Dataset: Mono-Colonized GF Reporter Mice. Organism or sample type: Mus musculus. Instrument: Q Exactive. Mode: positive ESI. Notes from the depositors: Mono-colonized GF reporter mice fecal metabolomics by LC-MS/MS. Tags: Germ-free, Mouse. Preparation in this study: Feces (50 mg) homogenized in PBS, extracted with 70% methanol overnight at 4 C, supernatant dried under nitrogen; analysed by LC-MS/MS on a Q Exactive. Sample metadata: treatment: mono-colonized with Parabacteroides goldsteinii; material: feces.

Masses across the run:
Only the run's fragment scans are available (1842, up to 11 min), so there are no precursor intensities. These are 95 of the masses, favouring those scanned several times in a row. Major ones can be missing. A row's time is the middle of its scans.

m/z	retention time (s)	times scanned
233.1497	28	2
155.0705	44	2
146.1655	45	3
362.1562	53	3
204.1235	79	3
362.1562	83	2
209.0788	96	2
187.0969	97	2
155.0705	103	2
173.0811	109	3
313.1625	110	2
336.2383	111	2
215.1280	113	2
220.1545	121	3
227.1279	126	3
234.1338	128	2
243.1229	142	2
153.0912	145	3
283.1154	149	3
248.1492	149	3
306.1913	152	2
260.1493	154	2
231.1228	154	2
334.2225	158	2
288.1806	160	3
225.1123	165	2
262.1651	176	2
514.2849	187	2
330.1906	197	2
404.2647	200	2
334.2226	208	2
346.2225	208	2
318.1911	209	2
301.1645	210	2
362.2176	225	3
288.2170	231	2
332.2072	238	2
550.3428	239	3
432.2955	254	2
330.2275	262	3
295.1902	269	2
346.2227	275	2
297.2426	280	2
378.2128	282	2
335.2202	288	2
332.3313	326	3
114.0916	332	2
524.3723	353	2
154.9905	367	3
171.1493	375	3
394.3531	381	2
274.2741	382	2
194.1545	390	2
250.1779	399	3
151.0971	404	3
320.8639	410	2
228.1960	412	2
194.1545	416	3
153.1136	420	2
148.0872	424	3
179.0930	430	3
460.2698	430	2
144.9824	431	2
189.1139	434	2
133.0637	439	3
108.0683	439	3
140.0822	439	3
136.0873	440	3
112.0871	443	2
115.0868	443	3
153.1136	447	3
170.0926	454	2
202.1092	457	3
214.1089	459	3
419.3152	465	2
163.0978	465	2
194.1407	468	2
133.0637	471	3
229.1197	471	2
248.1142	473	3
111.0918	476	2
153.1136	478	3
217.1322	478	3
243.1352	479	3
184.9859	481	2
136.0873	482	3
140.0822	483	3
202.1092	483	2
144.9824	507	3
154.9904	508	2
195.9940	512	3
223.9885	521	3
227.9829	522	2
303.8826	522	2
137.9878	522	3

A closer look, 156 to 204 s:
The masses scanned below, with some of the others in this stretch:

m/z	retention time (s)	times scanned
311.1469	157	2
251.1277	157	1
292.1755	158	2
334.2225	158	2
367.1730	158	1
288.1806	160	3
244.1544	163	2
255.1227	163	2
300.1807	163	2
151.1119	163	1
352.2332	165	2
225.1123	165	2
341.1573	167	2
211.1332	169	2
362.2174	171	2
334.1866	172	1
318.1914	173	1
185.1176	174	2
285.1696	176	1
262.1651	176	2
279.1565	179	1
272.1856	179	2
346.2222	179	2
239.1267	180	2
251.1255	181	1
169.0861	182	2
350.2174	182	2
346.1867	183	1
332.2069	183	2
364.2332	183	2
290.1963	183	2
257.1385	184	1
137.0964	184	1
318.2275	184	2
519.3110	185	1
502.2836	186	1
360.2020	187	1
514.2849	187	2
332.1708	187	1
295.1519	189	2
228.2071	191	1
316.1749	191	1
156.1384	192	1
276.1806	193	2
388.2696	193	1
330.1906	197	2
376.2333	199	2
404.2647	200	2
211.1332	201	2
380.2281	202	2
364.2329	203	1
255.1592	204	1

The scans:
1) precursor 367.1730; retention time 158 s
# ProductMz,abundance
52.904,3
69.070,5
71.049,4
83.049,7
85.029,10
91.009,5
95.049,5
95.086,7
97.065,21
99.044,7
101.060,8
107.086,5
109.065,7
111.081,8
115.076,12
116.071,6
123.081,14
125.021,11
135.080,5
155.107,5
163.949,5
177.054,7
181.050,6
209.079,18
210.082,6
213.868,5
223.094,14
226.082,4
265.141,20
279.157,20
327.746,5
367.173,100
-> Ion formula probably C17H28NaO7+.
Fragment ions:
367.173 = C17H28NaO7+ (precursor)
279.157 = C14H24NaO4+ (C3H4O3 lost)
265.141 = C13H22NaO4+ (C4H6O3 lost)
223.094 = C10H16NaO4+ (C7H12O3 lost)
209.079 = C9H14NaO4+ (C8H14O3 lost)
181.050 = C9H9O4+
177.054 = C10H9O3+
155.107 = C9H15O2+
135.080 = C9H11O+
125.021 = C4H6NaO3+
115.076 = C6H11O2+
111.081 = C7H11O+
109.065 = C7H9O+
107.086 = C8H11+
101.060 = C5H9O2+
99.044 = C5H7O2+
97.065 = C6H9O+
95.086 = C7H11+
95.049 = C6H7O+
85.029 = C4H5O2+
83.049 = C5H7O+
71.049 = C4H7O+
69.070 = C5H9+

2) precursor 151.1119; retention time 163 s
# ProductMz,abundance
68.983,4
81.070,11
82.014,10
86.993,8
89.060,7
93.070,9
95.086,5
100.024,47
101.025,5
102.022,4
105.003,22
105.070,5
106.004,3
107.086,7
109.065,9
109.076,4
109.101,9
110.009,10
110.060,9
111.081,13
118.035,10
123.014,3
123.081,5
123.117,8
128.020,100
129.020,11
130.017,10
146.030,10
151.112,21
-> Composition C10H15O+; not identified further. Some main peaks are unassigned, so the spectrum may be mixed.

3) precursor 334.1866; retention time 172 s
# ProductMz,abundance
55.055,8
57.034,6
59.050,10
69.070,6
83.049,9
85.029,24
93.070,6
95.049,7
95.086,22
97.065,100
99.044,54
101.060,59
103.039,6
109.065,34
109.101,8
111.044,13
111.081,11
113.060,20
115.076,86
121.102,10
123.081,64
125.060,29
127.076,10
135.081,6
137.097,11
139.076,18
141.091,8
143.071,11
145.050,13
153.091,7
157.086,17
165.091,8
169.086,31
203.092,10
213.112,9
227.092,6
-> Likely formula C15H24O7 ([M+NH4]+, ion C15H28NO7+).
Fragment ions:
213.112 = C11H17O4+ (C4H11NO3 lost)
203.092 = C9H15O5+ (C6H13NO2 lost)
169.086 = C9H13O3+ (C6H15NO4 lost)
165.091 = C10H13O2+
157.086 = C8H13O3+ (C7H15NO4 lost)
153.091 = C9H13O2+ (C6H15NO5 lost)
145.050 = C6H9O4+ (C9H19NO3 lost)
143.071 = C7H11O3+ (C8H17NO4 lost)
141.091 = C8H13O2+ (C7H15NO5 lost)
139.076 = C8H11O2+ (C7H17NO5 lost)
137.097 = C9H13O+ (C6H15NO6 lost)
135.081 = C9H11O+
127.076 = C7H11O2+
125.060 = C7H9O2+
115.076 = C6H11O2+
113.060 = C6H9O2+
111.081 = C7H11O+
111.044 = C6H7O2+
109.101 = C8H13+
109.065 = C7H9O+
103.039 = C4H7O3+
101.060 = C5H9O2+
99.044 = C5H7O2+
97.065 = C6H9O+
95.086 = C7H11+
95.049 = C6H7O+
93.070 = C7H9+
85.029 = C4H5O2+
83.049 = C5H7O+
69.070 = C5H9+
59.050 = C3H7O+
57.034 = C3H5O+
55.055 = C4H7+

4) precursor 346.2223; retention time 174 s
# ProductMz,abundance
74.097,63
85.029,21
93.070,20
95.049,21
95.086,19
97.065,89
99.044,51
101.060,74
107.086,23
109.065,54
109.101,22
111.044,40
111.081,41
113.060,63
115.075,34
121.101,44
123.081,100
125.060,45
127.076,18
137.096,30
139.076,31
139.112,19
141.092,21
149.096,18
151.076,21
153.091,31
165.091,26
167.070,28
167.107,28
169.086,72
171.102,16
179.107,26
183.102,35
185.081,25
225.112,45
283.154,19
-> Ion formula probably C17H32NO6+. A better scan would help confirm this.
Fragment ions:
283.154 = C15H23O5+
185.081 = C9H13O4+ (C8H19NO2 lost)
183.102 = C10H15O3+ (C7H17NO3 lost)
179.107 = C11H15O2+
171.102 = C9H15O3+ (C8H17NO3 lost)
169.086 = C9H13O3+ (C8H19NO3 lost)
167.107 = C10H15O2+ (C7H17NO4 lost)
167.070 = C9H11O3+
165.091 = C10H13O2+
153.091 = C9H13O2+ (C8H19NO4 lost)
151.076 = C9H11O2+
149.096 = C10H13O+
141.092 = C8H13O2+
139.112 = C9H15O+
139.076 = C8H11O2+
137.096 = C9H13O+
127.076 = C7H11O2+
125.060 = C7H9O2+
115.075 = C6H11O2+
113.060 = C6H9O2+
111.081 = C7H11O+
111.044 = C6H7O2+
109.101 = C8H13+
109.065 = C7H9O+
107.086 = C8H11+
101.060 = C5H9O2+
99.044 = C5H7O2+
97.065 = C6H9O+
95.086 = C7H11+
95.049 = C6H7O+
93.070 = C7H9+
85.029 = C4H5O2+
74.097 = C4H12N+

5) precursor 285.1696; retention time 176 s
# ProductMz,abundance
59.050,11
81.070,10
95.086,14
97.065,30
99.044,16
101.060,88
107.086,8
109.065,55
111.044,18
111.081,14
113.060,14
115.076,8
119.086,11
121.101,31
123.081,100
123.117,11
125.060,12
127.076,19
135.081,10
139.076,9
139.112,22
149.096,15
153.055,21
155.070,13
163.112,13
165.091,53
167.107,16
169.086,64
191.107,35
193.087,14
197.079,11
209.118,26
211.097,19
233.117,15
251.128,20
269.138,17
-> Likely formula C15H24O5 ([M+H]+, ion C15H25O5+).
Fragment ions:
269.138 = C14H21O5+ (CH4 lost)
251.128 = C14H19O4+
233.117 = C14H17O3+
211.097 = C11H15O4+ (C4H10O lost)
209.118 = C12H17O3+ (C3H8O2 lost)
191.107 = C12H15O2+
169.086 = C9H13O3+ (C6H12O2 lost)
167.107 = C10H15O2+ (C5H10O3 lost)
165.091 = C10H13O2+ (C5H12O3 lost)
163.112 = C11H15O+ (C4H10O4 lost)
155.070 = C8H11O3+ (C7H14O2 lost)
153.055 = C8H9O3+ (C7H16O2 lost)
149.096 = C10H13O+ (C5H12O4 lost)
139.112 = C9H15O+ (C6H10O4 lost)
139.076 = C8H11O2+ (C7H14O3 lost)
135.081 = C9H11O+ (C6H14O4 lost)
127.076 = C7H11O2+ (C8H14O3 lost)
125.060 = C7H9O2+ (C8H16O3 lost)
123.117 = C9H15+ (C6H10O5 lost)
119.086 = C9H11+ (C6H14O5 lost)
115.076 = C6H11O2+ (C9H14O3 lost)
113.060 = C6H9O2+ (C9H16O3 lost)
111.081 = C7H11O+ (C8H14O4 lost)
111.044 = C6H7O2+ (C9H18O3 lost)
109.065 = C7H9O+ (C8H16O4 lost)
107.086 = C8H11+ (C7H14O5 lost)
101.060 = C5H9O2+ (C10H16O3 lost)
99.044 = C5H7O2+ (C10H18O3 lost)
97.065 = C6H9O+ (C9H16O4 lost)
95.086 = C7H11+ (C8H14O5 lost)
81.070 = C6H9+
59.050 = C3H7O+

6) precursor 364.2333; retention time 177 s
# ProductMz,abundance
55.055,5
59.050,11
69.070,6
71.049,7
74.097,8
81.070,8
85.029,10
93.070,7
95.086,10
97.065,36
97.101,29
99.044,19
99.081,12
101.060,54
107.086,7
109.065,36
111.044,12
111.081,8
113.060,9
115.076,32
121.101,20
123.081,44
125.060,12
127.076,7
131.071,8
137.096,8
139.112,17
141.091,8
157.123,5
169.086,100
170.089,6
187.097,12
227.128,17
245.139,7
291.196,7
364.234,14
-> Likely formula C17H30O7 ([M+NH4]+, ion C17H34NO7+).
Fragment ions:
364.234 = C17H34NO7+ (precursor)
245.139 = C12H21O5+ (C5H13NO2 lost)
187.097 = C9H15O4+ (C8H19NO3 lost)
169.086 = C9H13O3+
157.123 = C9H17O2+
141.091 = C8H13O2+
139.112 = C9H15O+
137.096 = C9H13O+
131.071 = C6H11O3+
127.076 = C7H11O2+
125.060 = C7H9O2+
115.076 = C6H11O2+
113.060 = C6H9O2+
111.081 = C7H11O+
111.044 = C6H7O2+
109.065 = C7H9O+
107.086 = C8H11+
101.060 = C5H9O2+
99.081 = C6H11O+
99.044 = C5H7O2+
97.101 = C7H13+
97.065 = C6H9O+
95.086 = C7H11+
93.070 = C7H9+
85.029 = C4H5O2+
81.070 = C6H9+
71.049 = C4H7O+
69.070 = C5H9+
59.050 = C3H7O+
55.055 = C4H7+

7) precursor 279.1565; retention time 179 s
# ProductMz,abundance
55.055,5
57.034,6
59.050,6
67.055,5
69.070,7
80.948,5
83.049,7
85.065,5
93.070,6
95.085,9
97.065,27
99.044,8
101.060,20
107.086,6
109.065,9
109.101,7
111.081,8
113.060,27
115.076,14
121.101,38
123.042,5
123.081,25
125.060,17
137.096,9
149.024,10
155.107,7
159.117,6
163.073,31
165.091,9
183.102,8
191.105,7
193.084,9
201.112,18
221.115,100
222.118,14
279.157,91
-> By mass alone: 155.107 C9H15O2+, 137.096 C9H13O+, 125.060 C7H9O2+, 115.076 C6H11O2+, 113.060 C6H9O2+, 111.081 C7H11O+, 109.101 C8H13+, 109.065 C7H9O+, 107.086 C8H11+, 101.060 C5H9O2+, 99.044 C5H7O2+, 97.065 C6H9O+, 95.085 C7H11+, 93.070 C7H9+, 85.065 C5H9O+, 83.049 C5H7O+, 69.070 C5H9+, 67.055 C5H7+, 59.050 C3H7O+, 57.034 C3H5O+, 55.055 C4H7+. No confident formula. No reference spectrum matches.

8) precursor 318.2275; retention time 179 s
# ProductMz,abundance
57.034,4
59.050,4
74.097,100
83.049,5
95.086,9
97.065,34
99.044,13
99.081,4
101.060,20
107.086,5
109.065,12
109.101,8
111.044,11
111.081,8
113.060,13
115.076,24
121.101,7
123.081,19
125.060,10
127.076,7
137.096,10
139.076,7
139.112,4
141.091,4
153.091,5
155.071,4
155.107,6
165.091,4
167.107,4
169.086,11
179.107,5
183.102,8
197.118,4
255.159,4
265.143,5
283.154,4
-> Ion formula probably C16H32NO5+. A better scan would help confirm this.
Fragment ions:
255.159 = C14H23O4+
169.086 = C9H13O3+
165.091 = C10H13O2+
155.107 = C9H15O2+ (C7H17NO3 lost)
155.071 = C8H11O3+
153.091 = C9H13O2+
141.091 = C8H13O2+ (C8H19NO3 lost)
139.076 = C8H11O2+
137.096 = C9H13O+
127.076 = C7H11O2+ (C9H21NO3 lost)
125.060 = C7H9O2+
115.076 = C6H11O2+
113.060 = C6H9O2+
111.081 = C7H11O+
111.044 = C6H7O2+
109.101 = C8H13+
109.065 = C7H9O+
107.086 = C8H11+
101.060 = C5H9O2+
99.081 = C6H11O+
99.044 = C5H7O2+
97.065 = C6H9O+
95.086 = C7H11+
83.049 = C5H7O+
59.050 = C3H7O+

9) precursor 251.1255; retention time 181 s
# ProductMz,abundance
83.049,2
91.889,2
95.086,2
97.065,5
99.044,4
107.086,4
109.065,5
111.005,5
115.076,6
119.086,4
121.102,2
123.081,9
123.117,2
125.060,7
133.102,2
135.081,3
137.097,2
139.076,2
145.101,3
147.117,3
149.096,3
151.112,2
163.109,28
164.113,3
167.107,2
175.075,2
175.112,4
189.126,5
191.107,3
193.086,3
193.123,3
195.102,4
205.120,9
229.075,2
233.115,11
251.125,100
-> Likely formula C12H20O4 ([M+Na]+, ion C12H20NaO4+).
Fragment ions:
251.125 = C12H20NaO4+ (precursor)
233.115 = C12H18NaO3+ (H2O lost)
205.120 = C11H18NaO2+ (CH2O2 lost)
195.102 = C11H15O3+
193.123 = C12H17O2+
191.107 = C12H15O2+
175.112 = C12H15O+
167.107 = C10H15O2+ (C2H5NaO2 lost)
163.109 = C9H16NaO+ (C3H4O3 lost)
151.112 = C10H15O+ (C2H5NaO3 lost)
149.096 = C10H13O+
147.117 = C11H15+
145.101 = C11H13+
139.076 = C8H11O2+ (C4H9NaO2 lost)
137.097 = C9H13O+ (C3H7NaO3 lost)
135.081 = C9H11O+
133.102 = C10H13+
125.060 = C7H9O2+ (C5H11NaO2 lost)
123.117 = C9H15+ (C3H5NaO4 lost)
119.086 = C9H11+
115.076 = C6H11O2+ (C6H9NaO2 lost)
111.005 = C3H4NaO3+ (C9H16O lost)
109.065 = C7H9O+ (C5H11NaO3 lost)
107.086 = C8H11+ (C4H9NaO4 lost)
99.044 = C5H7O2+ (C7H13NaO2 lost)
97.065 = C6H9O+ (C6H11NaO3 lost)
95.086 = C7H11+ (C5H9NaO4 lost)
83.049 = C5H7O+ (C7H13NaO3 lost)

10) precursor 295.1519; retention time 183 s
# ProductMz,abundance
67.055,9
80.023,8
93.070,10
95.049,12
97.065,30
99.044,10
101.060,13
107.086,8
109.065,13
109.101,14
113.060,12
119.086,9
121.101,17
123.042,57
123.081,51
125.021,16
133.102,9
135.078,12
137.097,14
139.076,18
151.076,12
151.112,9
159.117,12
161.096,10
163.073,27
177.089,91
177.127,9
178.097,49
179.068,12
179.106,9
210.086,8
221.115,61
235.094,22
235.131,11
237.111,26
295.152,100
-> Composition C14H24NaO5+; not identified further. Another ion of the same compound would help confirm this.
Fragment ions:
295.152 = C14H24NaO5+ (precursor)
237.111 = C11H18NaO4+ (C3H6O lost)
235.131 = C12H20NaO3+ (C2H4O2 lost)
235.094 = C11H16NaO4+ (C3H8O lost)
221.115 = C11H18NaO3+ (C3H6O2 lost)
179.106 = C11H15O2+
179.068 = C8H12NaO3+ (C6H12O2 lost)
177.127 = C12H17O+
177.089 = C9H14NaO2+ (C5H10O3 lost)
163.073 = C8H12NaO2+ (C6H12O3 lost)
161.096 = C11H13O+
159.117 = C12H15+
151.112 = C10H15O+ (C4H9NaO4 lost)
151.076 = C9H11O2+
139.076 = C8H11O2+ (C6H13NaO3 lost)
137.097 = C9H13O+ (C5H11NaO4 lost)
135.078 = C7H12NaO+ (C7H12O4 lost)
133.102 = C10H13+
125.021 = C4H6NaO3+ (C10H18O2 lost)
123.042 = C5H8NaO2+ (C9H16O3 lost)
119.086 = C9H11+
113.060 = C6H9O2+ (C8H15NaO3 lost)
109.101 = C8H13+ (C6H11NaO5 lost)
109.065 = C7H9O+ (C7H15NaO4 lost)
107.086 = C8H11+ (C6H13NaO5 lost)
101.060 = C5H9O2+ (C9H15NaO3 lost)
99.044 = C5H7O2+ (C9H17NaO3 lost)
97.065 = C6H9O+ (C8H15NaO4 lost)
95.049 = C6H7O+
93.070 = C7H9+
67.055 = C5H7+

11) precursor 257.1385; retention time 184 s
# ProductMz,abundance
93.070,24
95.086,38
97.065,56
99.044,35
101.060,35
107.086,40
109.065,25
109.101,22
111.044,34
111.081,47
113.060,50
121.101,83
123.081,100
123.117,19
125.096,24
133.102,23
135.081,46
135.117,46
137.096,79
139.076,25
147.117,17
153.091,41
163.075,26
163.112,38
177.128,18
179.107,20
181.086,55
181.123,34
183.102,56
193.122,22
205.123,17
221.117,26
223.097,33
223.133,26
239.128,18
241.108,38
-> Composition C13H21O5+; not identified further.
Fragment ions:
241.108 = C12H17O5+ (CH4 lost)
239.128 = C13H19O4+ (H2O lost)
223.097 = C12H15O4+
221.117 = C13H17O3+ (2 H2O lost)
193.122 = C12H17O2+ (CH2O2 + H2O lost)
183.102 = C10H15O3+ (C3H6O2 lost)
181.123 = C11H17O2+ (C2H4O3 lost)
181.086 = C10H13O3+ (C3H8O2 lost)
179.107 = C11H15O2+ (C2H6O3 lost)
177.128 = C12H17O+ (CH4O4 lost)
163.112 = C11H15O+ (C2H6O4 lost)
163.075 = C10H11O2+
153.091 = C9H13O2+ (C4H8O3 lost)
147.117 = C11H15+ (C2H6O5 lost)
139.076 = C8H11O2+ (C5H10O3 lost)
137.096 = C9H13O+ (C4H8O4 lost)
135.117 = C10H15+ (C3H6O5 lost)
135.081 = C9H11O+ (C4H10O4 lost)
133.102 = C10H13+ (C3H8O5 lost)
125.096 = C8H13O+ (C5H8O4 lost)
123.117 = C9H15+ (C4H6O5 lost)
113.060 = C6H9O2+ (C7H12O3 lost)
111.081 = C7H11O+ (C6H10O4 lost)
111.044 = C6H7O2+ (C7H14O3 lost)
109.101 = C8H13+ (C5H8O5 lost)
109.065 = C7H9O+ (C6H12O4 lost)
107.086 = C8H11+ (C5H10O5 lost)
101.060 = C5H9O2+ (C8H12O3 lost)
99.044 = C5H7O2+ (C8H14O3 lost)
97.065 = C6H9O+ (C7H12O4 lost)
95.086 = C7H11+ (C6H10O5 lost)
93.070 = C7H9+ (C6H12O5 lost)

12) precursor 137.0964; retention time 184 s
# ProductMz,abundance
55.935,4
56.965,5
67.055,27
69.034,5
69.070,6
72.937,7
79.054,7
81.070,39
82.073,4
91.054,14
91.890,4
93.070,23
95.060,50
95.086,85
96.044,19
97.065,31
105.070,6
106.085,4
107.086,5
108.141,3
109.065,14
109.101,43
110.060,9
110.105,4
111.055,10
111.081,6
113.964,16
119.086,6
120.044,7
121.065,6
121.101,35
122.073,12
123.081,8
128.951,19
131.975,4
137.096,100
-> Composition C9H13O+; not identified further.
Fragment ions:
137.096 = C9H13O+ (precursor)
122.073 = C8H10O+•
121.065 = C8H9O+ (CH4 lost)
119.086 = C9H11+ (H2O lost)
111.081 = C7H11O+ (C2H2 lost)
109.101 = C8H13+ (CO lost)
109.065 = C7H9O+ (C2H4 lost)
107.086 = C8H11+ (CH2O lost)
105.070 = C8H9+ (CH4O lost)
97.065 = C6H9O+ (C3H4 lost)
95.086 = C7H11+ (C2H2O lost)
93.070 = C7H9+ (C2H4O lost)
91.054 = C7H7+ (C2H6O lost)
81.070 = C6H9+ (C3H4O lost)
79.054 = C6H7+ (C3H6O lost)
69.070 = C5H9+ (C4H4O lost)
69.034 = C4H5O+ (C5H8 lost)
67.055 = C5H7+ (C4H6O lost)

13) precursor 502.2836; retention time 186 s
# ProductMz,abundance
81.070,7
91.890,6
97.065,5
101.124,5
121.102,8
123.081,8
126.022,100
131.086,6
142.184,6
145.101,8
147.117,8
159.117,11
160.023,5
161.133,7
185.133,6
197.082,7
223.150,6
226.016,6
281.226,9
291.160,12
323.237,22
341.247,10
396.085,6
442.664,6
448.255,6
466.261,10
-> Likely formula C25H43NO7S ([M+H]+, ion C25H44NO7S+).
Candidates for C25H43NO7S [M+H]+, with the chance of each:
CC(CC(=O)NCCS(=O)(=O)O)C1CCC2C3C(O)C(O)C4CC(O)CCC4(C)C3CCC12C (in silico): 0.12
something else: 0.88
Fragment ions:
466.261 = C25H40NO5S+ (2 H2O lost)
341.247 = C23H33O2+
323.237 = C23H31O+
291.160 = C17H23O4+
197.082 = C10H13O4+
185.133 = C14H17+
161.133 = C12H17+
160.023 = C9H6NS+
159.117 = C12H15+
147.117 = C11H15+
145.101 = C11H13+
131.086 = C10H11+
126.022 = C2H8NO3S+
97.065 = C6H9O+
81.070 = C6H9+

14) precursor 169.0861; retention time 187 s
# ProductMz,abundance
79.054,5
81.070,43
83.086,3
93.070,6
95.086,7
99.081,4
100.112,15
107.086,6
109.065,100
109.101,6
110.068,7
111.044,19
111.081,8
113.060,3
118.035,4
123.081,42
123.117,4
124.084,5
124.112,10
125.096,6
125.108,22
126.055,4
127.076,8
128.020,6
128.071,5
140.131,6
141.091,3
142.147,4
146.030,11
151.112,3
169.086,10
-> Likely formula C9H12O3 ([M+H]+, ion C9H13O3+).
Candidates for C9H12O3 [M+H]+, with the chance of each:
3-methyl-2-(3-oxobutyl)-2H-furan-5-one, CC(=O)CCC1OC(=O)C=C1C: 0.09
3,5-dimethyl-5-(2-oxopropyl)furan-2-one, CC(=O)CC1(C)C=C(C)C(=O)O1: 0.05
CC(=O)CCC1=C(C)COC1=O (in silico): 0.04
something else: 0.82
Fragment ions:
169.086 = C9H13O3+ (precursor)
127.076 = C7H11O2+ (C2H2O lost)
125.096 = C8H13O+ (CO2 lost)
111.081 = C7H11O+ (C2H2O2 lost)
111.044 = C6H7O2+ (C3H6O lost)
109.065 = C7H9O+ (C2H4O2 lost)
107.086 = C8H11+ (CH2O3 lost)
95.086 = C7H11+ (C2H2O3 lost)
93.070 = C7H9+ (C2H4O3 lost)
81.070 = C6H9+ (C3H4O3 lost)
79.054 = C6H7+ (C3H6O3 lost)

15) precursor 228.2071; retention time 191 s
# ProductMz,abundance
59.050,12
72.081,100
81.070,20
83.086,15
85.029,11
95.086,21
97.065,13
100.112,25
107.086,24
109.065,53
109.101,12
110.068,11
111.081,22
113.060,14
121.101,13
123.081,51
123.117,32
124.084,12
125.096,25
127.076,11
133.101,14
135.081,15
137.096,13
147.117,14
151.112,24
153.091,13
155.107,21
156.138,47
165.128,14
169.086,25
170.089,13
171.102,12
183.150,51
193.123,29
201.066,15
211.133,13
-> Ion formula probably C12H26N3O+. A better scan would help confirm this.
Fragment ions:
183.150 = C10H19N2O+ (C2H7N lost)
156.138 = C9H18NO+ (C3H8N2 lost)
125.096 = C8H13O+ (C4H13N3 lost)
123.117 = C9H15+ (C3H11N3O lost)
111.081 = C7H11O+ (C5H15N3 lost)
109.101 = C8H13+ (C4H13N3O lost)
109.065 = C7H9O+
107.086 = C8H11+
100.112 = C6H14N+ (C6H12N2O lost)
97.065 = C6H9O+ (C6H17N3 lost)
95.086 = C7H11+ (C5H15N3O lost)
83.086 = C6H11+ (C6H15N3O lost)
81.070 = C6H9+ (C6H17N3O lost)
72.081 = C4H10N+ (C8H16N2O lost)
59.050 = C3H7O+ (C9H19N3 lost)

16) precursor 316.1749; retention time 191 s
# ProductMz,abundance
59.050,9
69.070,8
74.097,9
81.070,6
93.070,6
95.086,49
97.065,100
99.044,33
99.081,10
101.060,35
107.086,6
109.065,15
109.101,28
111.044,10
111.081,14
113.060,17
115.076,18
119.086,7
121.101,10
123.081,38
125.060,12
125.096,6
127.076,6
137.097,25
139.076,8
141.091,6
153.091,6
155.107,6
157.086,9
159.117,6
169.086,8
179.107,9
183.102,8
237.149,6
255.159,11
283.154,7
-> Ion formula probably C15H26NO6+.
Fragment ions:
255.159 = C14H23O4+ (CH3NO2 lost)
237.149 = C14H21O3+ (CH5NO3 lost)
183.102 = C10H15O3+ (C5H11NO3 lost)
179.107 = C11H15O2+ (C4H11NO4 lost)
169.086 = C9H13O3+ (C6H13NO3 lost)
159.117 = C12H15+
157.086 = C8H13O3+ (C7H13NO3 lost)
155.107 = C9H15O2+ (C6H11NO4 lost)
153.091 = C9H13O2+ (C6H13NO4 lost)
141.091 = C8H13O2+ (C7H13NO4 lost)
139.076 = C8H11O2+ (C7H15NO4 lost)
137.097 = C9H13O+ (C6H13NO5 lost)
127.076 = C7H11O2+ (C8H15NO4 lost)
125.096 = C8H13O+ (C7H13NO5 lost)
125.060 = C7H9O2+ (C8H17NO4 lost)
119.086 = C9H11+ (C6H15NO6 lost)
115.076 = C6H11O2+
113.060 = C6H9O2+
111.081 = C7H11O+
111.044 = C6H7O2+
109.101 = C8H13+
109.065 = C7H9O+
107.086 = C8H11+
101.060 = C5H9O2+
99.081 = C6H11O+
99.044 = C5H7O2+
97.065 = C6H9O+
95.086 = C7H11+
93.070 = C7H9+
81.070 = C6H9+
74.097 = C4H12N+
69.070 = C5H9+
59.050 = C3H7O+

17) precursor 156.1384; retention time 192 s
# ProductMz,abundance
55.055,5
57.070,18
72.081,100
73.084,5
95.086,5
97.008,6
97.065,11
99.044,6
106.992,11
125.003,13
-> Likely formula C9H17NO ([M+H]+, ion C9H18NO+).
Fragment ions:
97.065 = C6H9O+ (C3H9N lost)
95.086 = C7H11+ (C2H7NO lost)
72.081 = C4H10N+ (C5H8O lost)
57.070 = C4H9+ (C5H9NO lost)
55.055 = C4H7+ (C5H11NO lost)

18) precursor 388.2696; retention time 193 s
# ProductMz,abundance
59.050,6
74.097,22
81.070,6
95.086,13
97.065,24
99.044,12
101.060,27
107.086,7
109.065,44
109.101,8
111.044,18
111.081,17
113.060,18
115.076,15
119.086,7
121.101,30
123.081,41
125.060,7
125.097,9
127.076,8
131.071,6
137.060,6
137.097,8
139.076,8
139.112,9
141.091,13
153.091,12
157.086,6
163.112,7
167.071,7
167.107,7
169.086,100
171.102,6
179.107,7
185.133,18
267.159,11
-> Ion formula probably C20H38NO6+. This spectrum alone may not be enough to confirm it.
Fragment ions:
185.133 = C14H17+
179.107 = C11H15O2+
171.102 = C9H15O3+
169.086 = C9H13O3+
167.107 = C10H15O2+
167.071 = C9H11O3+
163.112 = C11H15O+
157.086 = C8H13O3+
153.091 = C9H13O2+
141.091 = C8H13O2+
139.112 = C9H15O+
139.076 = C8H11O2+
137.097 = C9H13O+
137.060 = C8H9O2+
131.071 = C6H11O3+
127.076 = C7H11O2+
125.097 = C8H13O+
125.060 = C7H9O2+
119.086 = C9H11+
115.076 = C6H11O2+
113.060 = C6H9O2+
111.081 = C7H11O+
111.044 = C6H7O2+
109.101 = C8H13+
109.065 = C7H9O+
107.086 = C8H11+
101.060 = C5H9O2+
99.044 = C5H7O2+
97.065 = C6H9O+
95.086 = C7H11+
81.070 = C6H9+
59.050 = C3H7O+

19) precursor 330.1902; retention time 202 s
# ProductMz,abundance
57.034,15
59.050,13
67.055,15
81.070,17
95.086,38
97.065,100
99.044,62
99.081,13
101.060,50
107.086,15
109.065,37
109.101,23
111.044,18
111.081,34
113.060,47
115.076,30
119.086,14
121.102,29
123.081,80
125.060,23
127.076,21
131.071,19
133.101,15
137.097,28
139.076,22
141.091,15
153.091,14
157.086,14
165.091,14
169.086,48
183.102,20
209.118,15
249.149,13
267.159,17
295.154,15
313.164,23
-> Ion formula probably C16H28NO6+.
Fragment ions:
313.164 = C16H25O6+ (NH3 lost)
295.154 = C16H23O5+ (H2O + NH3 lost)
267.159 = C15H23O4+ (CH5NO2 lost)
249.149 = C15H21O3+
209.118 = C12H17O3+ (C4H11NO3 lost)
183.102 = C10H15O3+ (C6H13NO3 lost)
169.086 = C9H13O3+ (C7H15NO3 lost)
165.091 = C10H13O2+ (C6H15NO4 lost)
157.086 = C8H13O3+ (C8H15NO3 lost)
153.091 = C9H13O2+ (C7H15NO4 lost)
141.091 = C8H13O2+ (C8H15NO4 lost)
139.076 = C8H11O2+ (C8H17NO4 lost)
137.097 = C9H13O+ (C7H15NO5 lost)
133.101 = C10H13+ (C6H15NO6 lost)
131.071 = C6H11O3+ (C10H17NO3 lost)
127.076 = C7H11O2+
125.060 = C7H9O2+
119.086 = C9H11+
115.076 = C6H11O2+
113.060 = C6H9O2+
111.081 = C7H11O+
111.044 = C6H7O2+
109.101 = C8H13+
109.065 = C7H9O+
107.086 = C8H11+
101.060 = C5H9O2+
99.081 = C6H11O+
99.044 = C5H7O2+
97.065 = C6H9O+
95.086 = C7H11+
81.070 = C6H9+
67.055 = C5H7+
59.050 = C3H7O+
57.034 = C3H5O+

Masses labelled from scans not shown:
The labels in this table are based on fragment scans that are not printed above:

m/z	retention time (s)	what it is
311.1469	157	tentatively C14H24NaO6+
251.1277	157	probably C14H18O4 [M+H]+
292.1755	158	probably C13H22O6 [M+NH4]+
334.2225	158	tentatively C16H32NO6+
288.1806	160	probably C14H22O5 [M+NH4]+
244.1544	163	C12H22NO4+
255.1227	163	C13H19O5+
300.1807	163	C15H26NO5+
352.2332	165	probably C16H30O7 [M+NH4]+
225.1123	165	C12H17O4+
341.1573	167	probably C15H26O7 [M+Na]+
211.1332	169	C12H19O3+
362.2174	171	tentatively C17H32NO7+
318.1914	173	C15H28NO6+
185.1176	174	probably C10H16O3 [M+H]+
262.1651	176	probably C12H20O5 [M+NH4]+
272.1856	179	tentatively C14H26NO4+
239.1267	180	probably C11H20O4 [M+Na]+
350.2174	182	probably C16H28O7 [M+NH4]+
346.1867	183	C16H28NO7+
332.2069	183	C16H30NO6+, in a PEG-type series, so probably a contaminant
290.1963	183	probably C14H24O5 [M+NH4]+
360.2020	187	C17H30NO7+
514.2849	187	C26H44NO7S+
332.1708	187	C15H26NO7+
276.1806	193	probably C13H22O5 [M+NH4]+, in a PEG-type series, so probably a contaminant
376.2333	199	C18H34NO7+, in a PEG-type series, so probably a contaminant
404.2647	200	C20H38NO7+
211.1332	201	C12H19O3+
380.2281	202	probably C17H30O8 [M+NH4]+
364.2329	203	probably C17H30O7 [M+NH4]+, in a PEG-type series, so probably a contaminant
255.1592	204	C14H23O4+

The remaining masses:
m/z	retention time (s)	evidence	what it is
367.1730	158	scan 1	tentatively C17H28NaO7+
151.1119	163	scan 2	probably C10H15O+ (the spectrum may be mixed)
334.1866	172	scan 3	probably C15H24O7 [M+NH4]+
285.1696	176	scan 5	probably C15H24O5 [M+H]+
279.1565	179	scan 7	not assigned
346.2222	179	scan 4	tentatively C17H32NO6+
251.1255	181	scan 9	probably C12H20O4 [M+Na]+
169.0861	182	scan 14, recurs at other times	probably C9H12O3 [M+H]+ (perhaps background, or a peak's tail)
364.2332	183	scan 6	probably C17H30O7 [M+NH4]+, in a PEG-type series, so probably a contaminant
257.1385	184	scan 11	C13H21O5+
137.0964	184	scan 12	C9H13O+
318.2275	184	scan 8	tentatively C16H32NO5+
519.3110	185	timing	probably [M+NH4]+ of the molecule that gives 502.2836 (C25H43NO7S)
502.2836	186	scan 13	probably C25H43NO7S [M+H]+
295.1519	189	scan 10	probably C14H24NaO5+
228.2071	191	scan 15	tentatively C12H26N3O+
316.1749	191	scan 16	tentatively C15H26NO6+
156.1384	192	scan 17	probably C9H17NO [M+H]+
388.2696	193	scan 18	tentatively C20H38NO6+
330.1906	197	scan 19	tentatively C16H28NO6+

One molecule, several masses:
- At 186 s, 2 masses probably come from one molecule, C25H43NO7S: 502.2836 [M+H]+ and 519.3110 [M+NH4]+.